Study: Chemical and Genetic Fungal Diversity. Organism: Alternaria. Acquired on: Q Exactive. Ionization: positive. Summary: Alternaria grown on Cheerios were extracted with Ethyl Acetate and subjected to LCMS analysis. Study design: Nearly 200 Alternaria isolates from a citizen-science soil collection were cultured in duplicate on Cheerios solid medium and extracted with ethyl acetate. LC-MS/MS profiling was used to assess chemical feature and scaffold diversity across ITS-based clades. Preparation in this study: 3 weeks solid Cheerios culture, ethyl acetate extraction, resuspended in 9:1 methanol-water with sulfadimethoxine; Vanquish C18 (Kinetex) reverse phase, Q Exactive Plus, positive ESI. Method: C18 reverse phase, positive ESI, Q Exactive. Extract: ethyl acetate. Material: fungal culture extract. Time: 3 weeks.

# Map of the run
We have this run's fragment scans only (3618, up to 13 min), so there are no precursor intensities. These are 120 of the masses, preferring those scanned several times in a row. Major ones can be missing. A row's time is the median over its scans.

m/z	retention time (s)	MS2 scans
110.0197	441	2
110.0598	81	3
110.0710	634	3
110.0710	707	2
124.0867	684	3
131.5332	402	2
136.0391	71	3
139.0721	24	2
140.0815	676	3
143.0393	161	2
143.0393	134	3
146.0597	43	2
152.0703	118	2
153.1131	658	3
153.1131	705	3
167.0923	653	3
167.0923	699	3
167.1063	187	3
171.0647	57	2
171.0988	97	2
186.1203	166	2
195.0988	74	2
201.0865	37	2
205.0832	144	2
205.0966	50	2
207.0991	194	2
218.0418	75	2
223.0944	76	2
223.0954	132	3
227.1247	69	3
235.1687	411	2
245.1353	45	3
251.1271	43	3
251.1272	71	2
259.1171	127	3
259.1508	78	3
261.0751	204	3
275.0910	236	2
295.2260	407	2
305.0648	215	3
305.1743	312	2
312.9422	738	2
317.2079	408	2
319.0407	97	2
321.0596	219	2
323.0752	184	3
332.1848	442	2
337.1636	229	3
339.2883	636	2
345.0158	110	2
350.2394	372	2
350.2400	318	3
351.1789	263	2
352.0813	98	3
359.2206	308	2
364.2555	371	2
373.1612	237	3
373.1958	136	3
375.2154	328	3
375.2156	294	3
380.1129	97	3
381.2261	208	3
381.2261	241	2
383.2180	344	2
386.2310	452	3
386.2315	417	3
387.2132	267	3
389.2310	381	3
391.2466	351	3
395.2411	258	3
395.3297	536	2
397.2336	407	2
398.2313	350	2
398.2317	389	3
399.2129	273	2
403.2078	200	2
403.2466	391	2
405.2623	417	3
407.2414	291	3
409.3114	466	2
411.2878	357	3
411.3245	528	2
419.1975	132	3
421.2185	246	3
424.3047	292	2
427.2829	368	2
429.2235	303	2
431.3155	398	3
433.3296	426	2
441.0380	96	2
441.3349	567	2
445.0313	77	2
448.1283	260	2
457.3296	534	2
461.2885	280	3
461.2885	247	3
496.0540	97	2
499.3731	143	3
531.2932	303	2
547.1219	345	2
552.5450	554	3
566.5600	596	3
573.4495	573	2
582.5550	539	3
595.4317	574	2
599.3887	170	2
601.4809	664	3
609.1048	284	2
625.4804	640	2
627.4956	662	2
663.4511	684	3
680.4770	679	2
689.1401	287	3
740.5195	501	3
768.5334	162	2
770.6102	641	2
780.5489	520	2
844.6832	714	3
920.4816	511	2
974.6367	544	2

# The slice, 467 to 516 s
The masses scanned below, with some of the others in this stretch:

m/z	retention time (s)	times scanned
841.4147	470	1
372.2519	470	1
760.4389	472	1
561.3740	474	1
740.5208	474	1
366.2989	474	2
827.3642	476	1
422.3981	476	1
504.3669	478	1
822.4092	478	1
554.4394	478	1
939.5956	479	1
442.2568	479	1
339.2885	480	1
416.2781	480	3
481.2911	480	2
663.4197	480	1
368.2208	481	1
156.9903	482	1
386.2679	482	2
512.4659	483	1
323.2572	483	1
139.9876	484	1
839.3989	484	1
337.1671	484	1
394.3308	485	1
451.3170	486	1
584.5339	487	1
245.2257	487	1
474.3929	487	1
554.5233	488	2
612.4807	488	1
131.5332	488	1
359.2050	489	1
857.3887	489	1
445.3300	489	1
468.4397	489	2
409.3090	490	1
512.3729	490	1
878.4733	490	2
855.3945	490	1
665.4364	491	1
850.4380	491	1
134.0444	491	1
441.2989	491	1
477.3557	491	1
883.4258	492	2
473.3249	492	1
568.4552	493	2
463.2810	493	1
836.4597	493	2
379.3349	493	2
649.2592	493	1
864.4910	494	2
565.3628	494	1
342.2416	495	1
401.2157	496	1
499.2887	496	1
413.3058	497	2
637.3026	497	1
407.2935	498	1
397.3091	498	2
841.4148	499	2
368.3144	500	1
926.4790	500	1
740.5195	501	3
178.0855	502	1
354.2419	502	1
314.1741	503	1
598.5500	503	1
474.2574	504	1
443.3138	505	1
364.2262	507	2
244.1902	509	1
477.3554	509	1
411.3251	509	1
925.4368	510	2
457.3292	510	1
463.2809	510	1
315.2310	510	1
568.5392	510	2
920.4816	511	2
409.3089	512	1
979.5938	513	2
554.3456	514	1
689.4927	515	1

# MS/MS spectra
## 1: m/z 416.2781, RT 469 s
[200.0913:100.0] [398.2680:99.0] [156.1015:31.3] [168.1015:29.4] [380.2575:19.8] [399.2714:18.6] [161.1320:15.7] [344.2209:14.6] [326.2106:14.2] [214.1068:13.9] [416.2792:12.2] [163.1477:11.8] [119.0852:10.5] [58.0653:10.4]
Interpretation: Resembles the [M+H]+ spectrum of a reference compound (CCC(C)c1c(O)c(C(=O)C2C3C(C)CC(C)CC3C=CC2C2(C)OC2C)c(O)n1C, m/z 430.2952); the precursor differs by -CH2. So [M+H]+ of C25H37NO4. Suggests one CH2 fewer (demethylated form or lower homolog). The scaffold is a hypothesis.
Fragment ions:
  119.0852 = C9H11+
  156.1015 = C8H14NO2+
  161.1320 = C12H17+
  163.1477 = C12H19+
  168.1015 = C9H14NO2+
  200.0913 = C9H14NO4+
  214.1068 = C10H16NO4+
  326.2106 = C21H28NO2+
  344.2209 = C21H30NO3+
  380.2575 = C25H34NO2+
  398.2680 = C25H36NO3+
  416.2792 = precursor

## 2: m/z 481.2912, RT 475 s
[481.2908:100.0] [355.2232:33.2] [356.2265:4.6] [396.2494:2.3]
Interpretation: Ion C28H42NaO5+, likely [M+Na]+ of C28H42O5; structure open. (p = 0.84).
Fragment ions:
  355.2232 = C21H32NaO3+
  481.2908 = precursor

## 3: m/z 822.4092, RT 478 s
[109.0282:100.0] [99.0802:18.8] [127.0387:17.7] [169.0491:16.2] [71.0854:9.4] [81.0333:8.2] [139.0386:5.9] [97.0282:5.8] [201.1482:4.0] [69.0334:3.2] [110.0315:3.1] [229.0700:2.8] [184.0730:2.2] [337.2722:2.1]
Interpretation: Ion C38H64NO18+, likely [M+NH4]+ of C38H60O18; structure open. (p = 0.88).
Fragment ions:
  71.0854 = C5H11+
  81.0333 = C5H5O+
  97.0282 = C5H5O2+
  99.0802 = C6H11O+
  109.0282 = C6H5O2+
  127.0387 = C6H7O3+
  139.0386 = C7H7O3+
  169.0491 = C8H9O4+
  201.1482 = C11H21O3+

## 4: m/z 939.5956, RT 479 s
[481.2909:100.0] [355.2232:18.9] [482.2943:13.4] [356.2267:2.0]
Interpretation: Appears at about the same time as scan 2, and together they fit one molecule, C28H42O5, as [M+Na]+ there and [2M+Na]+ here. The ion is then C56H84NaO10+.
Fragment ions:
  355.2232 = C21H32NaO3+
  481.2909 = C28H42NaO5+

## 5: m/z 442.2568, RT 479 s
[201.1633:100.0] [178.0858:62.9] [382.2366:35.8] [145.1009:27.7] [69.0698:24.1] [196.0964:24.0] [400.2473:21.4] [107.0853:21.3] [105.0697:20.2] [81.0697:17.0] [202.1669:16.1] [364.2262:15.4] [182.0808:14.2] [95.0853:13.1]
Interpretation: Ion C26H36NO5+, likely [M+H]+ of C26H35NO5; structure open. (p = 0.77).
Fragment ions:
  69.0698 = C5H9+
  81.0697 = C6H9+
  95.0853 = C7H11+
  105.0697 = C8H9+
  107.0853 = C8H11+
  145.1009 = C11H13+
  178.0858 = C10H12NO2+
  182.0808 = C9H12NO3+
  196.0964 = C10H14NO3+
  201.1633 = C15H21+
  364.2262 = C24H30NO2+
  382.2366 = C24H32NO3+
  400.2473 = C24H34NO4+

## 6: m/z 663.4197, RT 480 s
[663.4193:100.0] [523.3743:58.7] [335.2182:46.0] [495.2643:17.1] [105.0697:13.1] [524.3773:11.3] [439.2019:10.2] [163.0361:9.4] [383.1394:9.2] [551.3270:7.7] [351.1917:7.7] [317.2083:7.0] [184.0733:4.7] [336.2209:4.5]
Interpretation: Tentative composition C39H60NaO7+. Another ion of the same compound would help confirm this. (p = 0.61).
Fragment ions:
  105.0697 = C8H9+
  163.0361 = C7H8NaO3+
  317.2083 = C18H30NaO3+
  335.2182 = C18H32NaO4+
  351.1917 = C21H28NaO3+
  523.3743 = C32H52NaO4+
  663.4193 = precursor

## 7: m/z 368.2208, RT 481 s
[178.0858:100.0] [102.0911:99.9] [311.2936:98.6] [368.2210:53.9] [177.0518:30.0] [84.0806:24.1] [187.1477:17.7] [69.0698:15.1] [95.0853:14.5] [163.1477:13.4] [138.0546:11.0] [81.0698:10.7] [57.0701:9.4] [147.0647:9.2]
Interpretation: Tentative composition C23H30NO3+. Another ion of the same compound would help confirm this. (p = 0.81).
Fragment ions:
  57.0701 = C4H9+
  69.0698 = C5H9+
  81.0698 = C6H9+
  84.0806 = C5H10N+
  95.0853 = C7H11+
  102.0911 = C5H12NO+
  138.0546 = C7H8NO2+
  163.1477 = C12H19+
  178.0858 = C10H12NO2+
  187.1477 = C14H19+
  368.2210 = precursor

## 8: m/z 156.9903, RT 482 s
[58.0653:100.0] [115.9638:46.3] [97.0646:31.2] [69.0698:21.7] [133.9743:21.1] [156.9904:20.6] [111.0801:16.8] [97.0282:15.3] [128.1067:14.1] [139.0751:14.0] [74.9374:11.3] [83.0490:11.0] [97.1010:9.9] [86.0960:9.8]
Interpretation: Unassigned.

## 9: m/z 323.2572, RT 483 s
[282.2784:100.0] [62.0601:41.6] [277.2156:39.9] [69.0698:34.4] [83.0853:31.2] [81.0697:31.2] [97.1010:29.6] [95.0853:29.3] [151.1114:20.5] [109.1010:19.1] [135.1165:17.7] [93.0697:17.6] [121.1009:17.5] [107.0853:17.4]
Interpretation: Ion C20H35O3+, likely [M+H]+ of C20H34O3; structure open. (p = 0.81).
Fragment ions:
  69.0698 = C5H9+
  81.0697 = C6H9+
  83.0853 = C6H11+
  93.0697 = C7H9+
  95.0853 = C7H11+
  97.1010 = C7H13+
  107.0853 = C8H11+
  109.1010 = C8H13+
  135.1165 = C10H15+
  151.1114 = C10H15O+
  277.2156 = C18H29O2+

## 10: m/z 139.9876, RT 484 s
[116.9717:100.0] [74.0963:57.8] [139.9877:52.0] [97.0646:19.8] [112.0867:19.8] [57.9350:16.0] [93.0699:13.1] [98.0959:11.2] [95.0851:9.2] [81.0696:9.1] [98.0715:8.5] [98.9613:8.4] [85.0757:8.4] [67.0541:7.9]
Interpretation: Likely inorganic or metal-containing ion. This scan alone may not settle the call. (p = 0.78)

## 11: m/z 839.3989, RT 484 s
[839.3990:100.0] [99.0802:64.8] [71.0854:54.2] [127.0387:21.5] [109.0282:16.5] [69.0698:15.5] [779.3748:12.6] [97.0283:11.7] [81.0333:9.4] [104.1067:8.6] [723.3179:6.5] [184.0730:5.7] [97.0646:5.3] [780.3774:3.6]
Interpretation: Ion C40H64NaO17+, likely [M+Na]+ of C40H64O17; structure open. Another ion of the same compound would help confirm this. (p = 0.76).
Fragment ions:
  69.0698 = C5H9+
  71.0854 = C5H11+
  81.0333 = C5H5O+
  97.0283 = C5H5O2+
  97.0646 = C6H9O+
  99.0802 = C6H11O+
  109.0282 = C6H5O2+
  127.0387 = C6H7O3+
  723.3179 = C34H52NaO15+
  839.3990 = precursor

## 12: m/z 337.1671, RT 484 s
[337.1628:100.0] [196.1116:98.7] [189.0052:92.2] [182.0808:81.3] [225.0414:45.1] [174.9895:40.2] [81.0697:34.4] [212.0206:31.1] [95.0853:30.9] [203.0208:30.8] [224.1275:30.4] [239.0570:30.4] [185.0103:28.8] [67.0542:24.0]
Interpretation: Probably not a sample metabolite as such: calcium adduct ion, CaC15H27N3O3+. (p = 0.52)

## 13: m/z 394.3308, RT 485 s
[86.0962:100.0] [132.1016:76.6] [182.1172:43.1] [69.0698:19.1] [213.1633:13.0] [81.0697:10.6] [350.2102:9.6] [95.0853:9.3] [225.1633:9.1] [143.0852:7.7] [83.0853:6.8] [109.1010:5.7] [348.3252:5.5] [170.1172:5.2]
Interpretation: Ion C24H44NO3+, likely [M+H]+ of C24H43NO3; structure open. (p = 0.95).
Fragment ions:
  69.0698 = C5H9+
  81.0697 = C6H9+
  83.0853 = C6H11+
  86.0962 = C5H12N+
  95.0853 = C7H11+
  109.1010 = C8H13+
  132.1016 = C6H14NO2+
  143.0852 = C11H11+
  170.1172 = C9H16NO2+
  182.1172 = C10H16NO2+
  213.1633 = C16H21+
  348.3252 = C23H42NO+

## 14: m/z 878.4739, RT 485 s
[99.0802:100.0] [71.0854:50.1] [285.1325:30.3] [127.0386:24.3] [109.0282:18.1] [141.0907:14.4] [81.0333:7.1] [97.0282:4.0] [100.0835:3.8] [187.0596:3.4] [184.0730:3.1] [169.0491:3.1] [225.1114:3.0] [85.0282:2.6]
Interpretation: Tentative composition C42H72NO18+. (p = 0.57).
Fragment ions:
  71.0854 = C5H11+
  81.0333 = C5H5O+
  99.0802 = C6H11O+
  109.0282 = C6H5O2+
  127.0386 = C6H7O3+
  141.0907 = C8H13O2+
  285.1325 = C14H21O6+

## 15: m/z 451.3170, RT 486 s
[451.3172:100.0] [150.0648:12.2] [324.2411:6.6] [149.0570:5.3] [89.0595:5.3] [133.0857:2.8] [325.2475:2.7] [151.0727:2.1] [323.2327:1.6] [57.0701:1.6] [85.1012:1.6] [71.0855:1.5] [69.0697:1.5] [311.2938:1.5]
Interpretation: Ion C28H44NaO3+, likely [M+Na]+ of C28H44O3; structure open. (p = 0.80).
Fragment ions:
  57.0701 = C4H9+
  69.0697 = C5H9+
  71.0855 = C5H11+
  85.1012 = C6H13+
  149.0570 = C7H10NaO2+
  151.0727 = C7H12NaO2+
  311.2938 = C20H39O2+
  323.2327 = C21H32NaO+
  324.2411 = C21H33NaO+•
  451.3172 = precursor

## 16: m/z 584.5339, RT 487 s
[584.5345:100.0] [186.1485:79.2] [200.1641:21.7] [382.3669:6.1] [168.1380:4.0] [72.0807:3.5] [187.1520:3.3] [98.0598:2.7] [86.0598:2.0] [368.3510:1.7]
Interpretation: Tentative formulas, best first: C34H70N3O4+ 0.23.

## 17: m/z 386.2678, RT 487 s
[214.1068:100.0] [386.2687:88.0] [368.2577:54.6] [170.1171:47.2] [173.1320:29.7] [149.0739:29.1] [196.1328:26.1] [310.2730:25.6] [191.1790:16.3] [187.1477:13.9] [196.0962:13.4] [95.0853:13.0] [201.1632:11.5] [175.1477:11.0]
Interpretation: Ion C24H36NO3+, likely [M+H]+ of C24H35NO3; structure open. (p = 0.88).
Fragment ions:
  95.0853 = C7H11+
  170.1171 = C9H16NO2+
  173.1320 = C13H17+
  175.1477 = C13H19+
  187.1477 = C14H19+
  191.1790 = C14H23+
  196.0962 = C10H14NO3+
  196.1328 = C11H18NO2+
  201.1632 = C15H21+
  368.2577 = C24H34NO2+
  386.2687 = precursor

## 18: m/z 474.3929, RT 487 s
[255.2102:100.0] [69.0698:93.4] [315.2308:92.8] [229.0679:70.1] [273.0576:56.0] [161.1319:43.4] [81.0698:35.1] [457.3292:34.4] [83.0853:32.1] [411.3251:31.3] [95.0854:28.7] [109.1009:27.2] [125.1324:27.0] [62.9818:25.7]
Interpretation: Ion C30H52NO3+, likely [M+NH4]+ of C30H48O3; structure open. (p = 0.85).
Fragment ions:
  69.0698 = C5H9+
  81.0698 = C6H9+
  83.0853 = C6H11+
  95.0854 = C7H11+
  109.1009 = C8H13+
  125.1324 = C9H17+
  161.1319 = C12H17+
  255.2102 = C19H27+
  315.2308 = C21H31O2+
  411.3251 = C28H43O2+

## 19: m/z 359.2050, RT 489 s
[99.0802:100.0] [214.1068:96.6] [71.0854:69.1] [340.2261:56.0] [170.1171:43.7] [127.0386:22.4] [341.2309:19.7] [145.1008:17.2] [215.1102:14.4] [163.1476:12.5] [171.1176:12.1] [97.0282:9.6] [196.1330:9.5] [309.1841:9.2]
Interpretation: Composition C18H31O7+; not identified further. This scan alone may not settle the call.

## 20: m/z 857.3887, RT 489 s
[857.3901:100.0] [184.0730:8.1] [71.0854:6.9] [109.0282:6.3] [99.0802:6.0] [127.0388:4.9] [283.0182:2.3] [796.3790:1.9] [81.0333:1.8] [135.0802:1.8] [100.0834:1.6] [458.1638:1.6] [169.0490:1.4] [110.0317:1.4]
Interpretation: Small ions: 169.0490 C8H9O4+, 135.0802 C9H11O+, 127.0388 C6H7O3+, 109.0282 C6H5O2+, 99.0802 C6H11O+, 81.0333 C5H5O+, 71.0854 C5H11+.

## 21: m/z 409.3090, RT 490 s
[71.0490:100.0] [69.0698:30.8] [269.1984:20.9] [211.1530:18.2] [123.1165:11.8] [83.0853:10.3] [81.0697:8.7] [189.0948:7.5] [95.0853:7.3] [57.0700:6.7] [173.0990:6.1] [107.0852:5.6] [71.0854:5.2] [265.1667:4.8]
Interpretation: Composition C28H41O2+; not identified further. This scan alone may not settle the call. (p = 0.97).
Fragment ions:
  57.0700 = C4H9+
  69.0698 = C5H9+
  71.0490 = C4H7O+
  71.0854 = C5H11+
  81.0697 = C6H9+
  83.0853 = C6H11+
  95.0853 = C7H11+
  107.0852 = C8H11+
  123.1165 = C9H15+

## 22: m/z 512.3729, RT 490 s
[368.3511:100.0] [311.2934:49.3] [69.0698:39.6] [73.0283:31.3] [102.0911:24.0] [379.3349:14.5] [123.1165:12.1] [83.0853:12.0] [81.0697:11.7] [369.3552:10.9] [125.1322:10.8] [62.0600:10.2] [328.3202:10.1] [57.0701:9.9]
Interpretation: Tentative composition C32H50NO4+. This scan alone may not settle the call. (p = 0.70).
Possible structures for C32H49NO4 [M+H]+ (probability):
  1-(ergostan-3beta-yl)-aspartate, CC(C)C(C)C=CC(C)C1CCC2C3=CC=C4CC(OC(=O)C(N)CC(=O)O)CCC4(C)C3CCC21C, p=16%
  none of these, p=84%
Fragment ions:
  57.0701 = C4H9+
  62.0600 = C2H8NO+
  69.0698 = C5H9+
  73.0283 = C3H5O2+
  81.0697 = C6H9+
  83.0853 = C6H11+
  102.0911 = C5H12NO+
  123.1165 = C9H15+
  125.1322 = C9H17+
  311.2934 = C20H39O2+
  328.3202 = C20H42NO2+
  379.3349 = C28H43+

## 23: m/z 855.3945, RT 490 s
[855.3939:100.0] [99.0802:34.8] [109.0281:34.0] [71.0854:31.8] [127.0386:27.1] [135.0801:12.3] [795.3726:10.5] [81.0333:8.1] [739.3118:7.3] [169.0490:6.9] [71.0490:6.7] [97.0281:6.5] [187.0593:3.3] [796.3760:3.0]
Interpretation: Neutral losses: C2H4O2 to 795.3726. Small ions: 169.0490 C8H9O4+, 135.0801 C9H11O+, 127.0386 C6H7O3+, 109.0281 C6H5O2+, 99.0802 C6H11O+, 97.0281 C5H5O2+, 81.0333 C5H5O+, 71.0854 C5H11+, 71.0490 C4H7O+.

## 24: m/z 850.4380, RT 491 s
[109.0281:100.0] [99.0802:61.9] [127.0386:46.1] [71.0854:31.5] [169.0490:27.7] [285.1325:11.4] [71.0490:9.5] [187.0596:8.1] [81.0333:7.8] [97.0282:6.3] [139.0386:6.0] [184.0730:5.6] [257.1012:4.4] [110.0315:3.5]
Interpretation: Small ions: 169.0490 C8H9O4+, 139.0386 C7H7O3+, 127.0386 C6H7O3+, 109.0281 C6H5O2+, 99.0802 C6H11O+, 97.0282 C5H5O2+, 81.0333 C5H5O+, 71.0854 C5H11+, 71.0490 C4H7O+.

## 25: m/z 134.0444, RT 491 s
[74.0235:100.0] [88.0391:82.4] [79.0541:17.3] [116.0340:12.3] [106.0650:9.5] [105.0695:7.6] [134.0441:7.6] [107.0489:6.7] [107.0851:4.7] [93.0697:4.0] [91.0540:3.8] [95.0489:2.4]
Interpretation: [M+H]+ of C4H7NO4; best candidate, uncertain: Aspartic acid, NC(CC(=O)O)C(=O)O. (p = 0.56).
Possible structures for C4H7NO4 [M+H]+ (probability):
  Aspartic acid, NC(CC(=O)O)C(=O)O, p=56%
  2-acetyloxy-2-aminoacetic acid, CC(=O)OC(N)C(=O)O, p=3%
  none of these, p=41%
Fragment ions:
  74.0235 = C2H4NO2+
  88.0391 = C3H6NO2+
  116.0340 = C4H6NO3+
  134.0441 = precursor

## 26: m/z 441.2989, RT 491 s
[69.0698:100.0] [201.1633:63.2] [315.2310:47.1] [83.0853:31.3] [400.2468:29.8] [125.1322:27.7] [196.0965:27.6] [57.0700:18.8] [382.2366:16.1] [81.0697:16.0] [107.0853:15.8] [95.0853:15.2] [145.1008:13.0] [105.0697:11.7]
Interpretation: Ion C28H41O4+, likely [M+H]+ of C28H40O4; structure open. (p = 0.84).
Fragment ions:
  57.0700 = C4H9+
  69.0698 = C5H9+
  81.0697 = C6H9+
  83.0853 = C6H11+
  95.0853 = C7H11+
  105.0697 = C8H9+
  107.0853 = C8H11+
  125.1322 = C9H17+
  145.1008 = C11H13+
  201.1633 = C15H21+
  315.2310 = C21H31O2+

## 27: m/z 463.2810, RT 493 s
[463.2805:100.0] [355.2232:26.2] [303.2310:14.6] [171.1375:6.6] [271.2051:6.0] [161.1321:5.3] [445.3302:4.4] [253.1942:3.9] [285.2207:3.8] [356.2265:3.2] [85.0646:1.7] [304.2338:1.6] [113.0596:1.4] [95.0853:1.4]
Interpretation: Comes out with scan 26, and the two masses fit one molecule, C28H40O4, as [M+H]+ there and [M+Na]+ here. The ion is then C28H40NaO4+.
Possible structures for C28H40O4 [M+Na]+ (probability):
  Jiangxienone, CC(C)C(C)C=CC(C)C1CCC2C(=CC(=O)OC3(C)CCC=CC3=O)C(=O)CCC21C, p=43%
  none of these, p=57%
Fragment ions:
  85.0646 = C5H9O+
  95.0853 = C7H11+
  113.0596 = C6H9O2+
  161.1321 = C12H17+
  171.1375 = C10H19O2+
  253.1942 = C19H25+
  271.2051 = C19H27O+
  285.2207 = C20H29O+
  303.2310 = C20H31O2+
  355.2232 = C21H32NaO3+
  463.2805 = precursor

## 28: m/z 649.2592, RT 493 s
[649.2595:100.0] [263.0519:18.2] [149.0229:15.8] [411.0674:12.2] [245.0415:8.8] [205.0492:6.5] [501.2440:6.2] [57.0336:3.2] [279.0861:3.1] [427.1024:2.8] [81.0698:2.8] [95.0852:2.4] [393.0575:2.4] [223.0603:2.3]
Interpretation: Ion C34H42NaO11+, likely [M+Na]+ of C34H42O11; structure open. (p = 0.77).
Fragment ions:
  57.0336 = C3H5O+
  81.0698 = C6H9+
  95.0852 = C7H11+
  149.0229 = C8H5O3+
  205.0492 = C11H9O4+
  223.0603 = C11H11O5+
  245.0415 = C11H10NaO5+
  263.0519 = C11H12NaO6+
  279.0861 = C14H15O6+
  393.0575 = C19H14NaO8+
  411.0674 = C19H16NaO9+
  427.1024 = C22H19O9+
  501.2440 = C26H38NaO8+
  649.2595 = precursor

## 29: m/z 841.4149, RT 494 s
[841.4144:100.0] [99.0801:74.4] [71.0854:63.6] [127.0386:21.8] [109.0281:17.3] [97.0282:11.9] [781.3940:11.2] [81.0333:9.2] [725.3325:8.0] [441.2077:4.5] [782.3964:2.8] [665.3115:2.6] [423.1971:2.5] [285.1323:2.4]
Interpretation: Tentative composition C40H66NaO17+. (p = 0.64).
Fragment ions:
  71.0854 = C5H11+
  81.0333 = C5H5O+
  97.0282 = C5H5O2+
  99.0801 = C6H11O+
  109.0281 = C6H5O2+
  127.0386 = C6H7O3+
  441.2077 = C20H34NaO9+
  725.3325 = C34H54NaO15+
  781.3940 = C38H62NaO15+
  841.4144 = precursor

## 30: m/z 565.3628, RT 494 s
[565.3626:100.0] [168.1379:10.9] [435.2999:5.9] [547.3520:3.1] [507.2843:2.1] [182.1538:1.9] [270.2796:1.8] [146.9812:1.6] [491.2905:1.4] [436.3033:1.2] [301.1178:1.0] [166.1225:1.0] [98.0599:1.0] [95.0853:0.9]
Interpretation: Ion C29H54N2NaO5S+, likely [M+Na]+ of C29H54N2O5S; structure open. (p = 0.86).
Possible structures for C29H54N2O5S [M+Na]+ (probability):
  CCCCCCCCC=CCCCCCCCC(=O)SCCNC(=O)CCNC(=O)C(O)C(C)(C)CO (in silico), p=16%
  CCCCCCCCC=CCCCCCCCC(=O)NCCSC(=O)CCNC(=O)C(O)C(C)(C)CO, p=6%
  none of these, p=78%
Fragment ions:
  95.0853 = C7H11+
  98.0599 = C5H8NO+
  166.1225 = C10H16NO+
  168.1379 = C10H18NO+
  182.1538 = C11H20NO+
  435.2999 = C23H44N2NaO2S+
  491.2905 = C25H44N2NaO4S+
  507.2843 = C25H44N2NaO5S+
  547.3520 = C29H52N2NaO4S+
  565.3626 = precursor

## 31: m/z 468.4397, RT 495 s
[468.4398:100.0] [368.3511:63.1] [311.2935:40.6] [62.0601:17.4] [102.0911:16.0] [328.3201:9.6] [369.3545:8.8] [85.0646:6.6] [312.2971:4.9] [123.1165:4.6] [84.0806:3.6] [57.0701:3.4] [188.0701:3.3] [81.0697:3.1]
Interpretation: [M+H]+ of C29H57NO3; probably CCCCCCCCCCCCCCCCCC(=O)OCCN1C(C)(C)CC(O)CC1(C)C or a near isomer. (p = 0.71).
Fragment ions:
  57.0701 = C4H9+
  62.0601 = C2H8NO+
  81.0697 = C6H9+
  84.0806 = C5H10N+
  85.0646 = C5H9O+
  102.0911 = C5H12NO+
  123.1165 = C9H15+
  311.2935 = C20H39O2+
  328.3201 = C20H42NO2+
  368.3511 = C23H46NO2+
  468.4398 = precursor

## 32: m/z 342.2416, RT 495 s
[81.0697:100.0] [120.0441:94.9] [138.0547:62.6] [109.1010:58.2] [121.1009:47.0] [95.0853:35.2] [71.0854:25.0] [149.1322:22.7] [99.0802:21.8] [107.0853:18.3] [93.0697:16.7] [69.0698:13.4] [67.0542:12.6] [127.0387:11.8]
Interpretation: Composition C22H32NO2+; not identified further. (p = 1.00). Likely class: Prenol lipids.
Fragment ions:
  67.0542 = C5H7+
  69.0698 = C5H9+
  71.0854 = C5H11+
  81.0697 = C6H9+
  93.0697 = C7H9+
  95.0853 = C7H11+
  99.0802 = C6H11O+
  107.0853 = C8H11+
  109.1010 = C8H13+
  120.0441 = C7H6NO+
  138.0547 = C7H8NO2+
  149.1322 = C11H17+

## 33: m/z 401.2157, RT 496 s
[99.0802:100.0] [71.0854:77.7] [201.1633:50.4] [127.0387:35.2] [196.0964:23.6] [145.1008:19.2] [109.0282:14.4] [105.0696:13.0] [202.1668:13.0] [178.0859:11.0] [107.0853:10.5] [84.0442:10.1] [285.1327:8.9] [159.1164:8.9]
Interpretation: Ion C20H33O8+, likely [M+H]+ of C20H32O8; structure open. (p = 0.73).
Fragment ions:
  71.0854 = C5H11+
  99.0802 = C6H11O+
  105.0696 = C8H9+
  107.0853 = C8H11+
  109.0282 = C6H5O2+
  127.0387 = C6H7O3+
  145.1008 = C11H13+
  159.1164 = C12H15+
  201.1633 = C15H21+
  285.1327 = C14H21O6+

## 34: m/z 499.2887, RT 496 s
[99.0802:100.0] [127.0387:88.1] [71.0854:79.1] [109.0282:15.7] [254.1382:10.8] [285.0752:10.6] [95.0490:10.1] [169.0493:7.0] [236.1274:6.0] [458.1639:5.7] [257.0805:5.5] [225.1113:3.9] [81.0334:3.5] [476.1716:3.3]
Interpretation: Tentative composition C26H43O9+. (p = 0.81).
Possible structures for C26H44O10 [M+H-H2O]+ (probability):
  CCC(C)CC(=O)OC1C(O)OC(COC(C)=O)C(OC(=O)CC(C)CC)C1OC(=O)CC(C)CC, p=20%
  CCCCCC(=O)OC1C(O)OC(COC(C)=O)C(OC(=O)CCCCC)C1OC(=O)CCCCC, p=10%
  none of these, p=70%
Fragment ions:
  71.0854 = C5H11+
  95.0490 = C6H7O+
  99.0802 = C6H11O+
  109.0282 = C6H5O2+
  127.0387 = C6H7O3+
  169.0493 = C8H9O4+
  257.0805 = C15H13O4+

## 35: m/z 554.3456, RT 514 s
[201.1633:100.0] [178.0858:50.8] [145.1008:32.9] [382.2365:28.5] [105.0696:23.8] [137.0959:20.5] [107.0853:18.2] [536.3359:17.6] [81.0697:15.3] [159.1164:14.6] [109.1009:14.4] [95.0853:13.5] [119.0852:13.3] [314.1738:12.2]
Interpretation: The ion is best explained as C33H48NO6+.
Fragment ions:
  81.0697 = C6H9+
  95.0853 = C7H11+
  105.0696 = C8H9+
  107.0853 = C8H11+
  109.1009 = C8H13+
  119.0852 = C9H11+
  137.0959 = C9H13O+
  145.1008 = C11H13+
  159.1164 = C12H15+
  178.0858 = C10H12NO2+
  201.1633 = C15H21+
  314.1738 = C19H24NO3+
  382.2365 = C24H32NO3+
  536.3359 = C33H46NO5+

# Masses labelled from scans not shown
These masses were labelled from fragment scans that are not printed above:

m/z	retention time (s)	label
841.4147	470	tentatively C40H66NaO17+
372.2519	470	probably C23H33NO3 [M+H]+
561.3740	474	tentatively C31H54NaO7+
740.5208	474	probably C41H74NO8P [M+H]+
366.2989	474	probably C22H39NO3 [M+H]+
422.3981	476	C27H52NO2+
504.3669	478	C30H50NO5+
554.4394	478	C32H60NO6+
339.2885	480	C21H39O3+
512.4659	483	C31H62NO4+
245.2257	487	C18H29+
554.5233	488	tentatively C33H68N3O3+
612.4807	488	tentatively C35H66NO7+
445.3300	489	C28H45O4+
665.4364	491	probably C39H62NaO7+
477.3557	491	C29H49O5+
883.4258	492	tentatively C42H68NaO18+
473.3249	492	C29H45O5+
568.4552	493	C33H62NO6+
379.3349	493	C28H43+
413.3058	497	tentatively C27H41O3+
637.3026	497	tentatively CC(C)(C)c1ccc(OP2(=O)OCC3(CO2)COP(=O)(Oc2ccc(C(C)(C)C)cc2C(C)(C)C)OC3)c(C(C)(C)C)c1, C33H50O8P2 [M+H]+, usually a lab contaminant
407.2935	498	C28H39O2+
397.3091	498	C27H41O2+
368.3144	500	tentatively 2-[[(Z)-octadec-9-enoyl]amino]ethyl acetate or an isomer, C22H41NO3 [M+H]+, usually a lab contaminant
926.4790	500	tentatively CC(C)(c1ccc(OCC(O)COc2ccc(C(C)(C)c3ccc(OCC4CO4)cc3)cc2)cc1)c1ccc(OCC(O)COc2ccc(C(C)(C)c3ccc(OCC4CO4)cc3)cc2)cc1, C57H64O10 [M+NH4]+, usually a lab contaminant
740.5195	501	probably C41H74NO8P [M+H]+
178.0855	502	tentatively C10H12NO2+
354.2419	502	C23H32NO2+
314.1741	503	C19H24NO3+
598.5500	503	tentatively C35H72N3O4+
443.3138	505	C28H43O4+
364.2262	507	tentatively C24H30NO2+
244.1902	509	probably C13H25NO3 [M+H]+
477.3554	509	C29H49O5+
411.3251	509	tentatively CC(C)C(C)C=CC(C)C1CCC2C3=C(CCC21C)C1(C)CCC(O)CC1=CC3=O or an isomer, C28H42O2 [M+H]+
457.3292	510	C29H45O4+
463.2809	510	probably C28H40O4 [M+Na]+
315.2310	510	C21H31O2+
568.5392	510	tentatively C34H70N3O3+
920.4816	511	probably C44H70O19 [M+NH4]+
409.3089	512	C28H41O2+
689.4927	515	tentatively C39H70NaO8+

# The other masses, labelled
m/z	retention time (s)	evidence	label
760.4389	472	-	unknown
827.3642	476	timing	probably [M+Na]+ of the molecule that gives 822.4092 (C38H60O18)
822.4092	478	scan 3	probably C38H60O18 [M+NH4]+
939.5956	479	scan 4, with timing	probably [2M+Na]+ of the molecule that gives 481.2911 (C28H42O5)
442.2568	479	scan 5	probably C26H35NO5 [M+H]+
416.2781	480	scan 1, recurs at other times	probably C25H37NO4 [M+H]+ (perhaps background, or a peak's tail)
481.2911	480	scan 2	probably C28H42O5 [M+Na]+
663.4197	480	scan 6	tentatively C39H60NaO7+
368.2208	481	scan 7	tentatively C23H30NO3+
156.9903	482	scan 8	unknown
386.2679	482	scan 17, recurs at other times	probably C24H35NO3 [M+H]+ (perhaps background, or a peak's tail)
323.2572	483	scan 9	probably C20H34O3 [M+H]+
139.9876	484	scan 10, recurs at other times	probably an inorganic or metal-containing ion (perhaps background, or a peak's tail)
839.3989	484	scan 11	probably C40H64O17 [M+Na]+
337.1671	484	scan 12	probably a calcium adduct ion
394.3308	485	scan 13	probably C24H43NO3 [M+H]+
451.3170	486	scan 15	probably C28H44O3 [M+Na]+
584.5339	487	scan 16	unknown
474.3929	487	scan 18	probably C30H48O3 [M+NH4]+
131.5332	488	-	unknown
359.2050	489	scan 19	probably C18H31O7+
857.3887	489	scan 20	unknown
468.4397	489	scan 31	likely CCCCCCCCCCCCCCCCCC(=O)OCCN1C(C)(C)CC(O)CC1(C)C or an isomer, C29H57NO3 [M+H]+, usually a lab contaminant
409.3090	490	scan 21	probably C28H41O2+
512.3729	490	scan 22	tentatively C32H50NO4+
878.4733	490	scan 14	tentatively C42H72NO18+
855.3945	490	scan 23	unknown
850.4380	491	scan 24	unknown
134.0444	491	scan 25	tentatively Aspartic acid, C4H7NO4 [M+H]+
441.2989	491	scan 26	probably C28H40O4 [M+H]+
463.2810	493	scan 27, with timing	probably [M+Na]+ of the molecule that gives 441.2989 (C28H40O4)
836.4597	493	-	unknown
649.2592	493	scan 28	probably C34H42O11 [M+Na]+
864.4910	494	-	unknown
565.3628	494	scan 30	probably C29H54N2O5S [M+Na]+
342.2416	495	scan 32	C22H32NO2+
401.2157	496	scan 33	probably C20H32O8 [M+H]+
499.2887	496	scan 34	tentatively C26H43O9+
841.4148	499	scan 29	tentatively C40H66NaO17+
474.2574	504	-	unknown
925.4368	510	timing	probably [M+Na]+ of the molecule that gives 920.4816 (C44H70O19)
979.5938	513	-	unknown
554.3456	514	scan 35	C33H48NO6+

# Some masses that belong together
- At 478 s, 2 masses probably come from one molecule, C38H60O18: 822.4092 [M+NH4]+ and 827.3642 [M+Na]+.
- At 480 s, 2 masses probably come from one molecule, C28H42O5: 481.2911 [M+Na]+ and 939.5956 [2M+Na]+.
- At 491 s, 2 masses probably come from one molecule, C28H40O4: 441.2989 [M+H]+ and 463.2810 [M+Na]+.
- At 511 s, 2 masses probably come from one molecule, C44H70O19: 920.4816 [M+NH4]+ and 925.4368 [M+Na]+.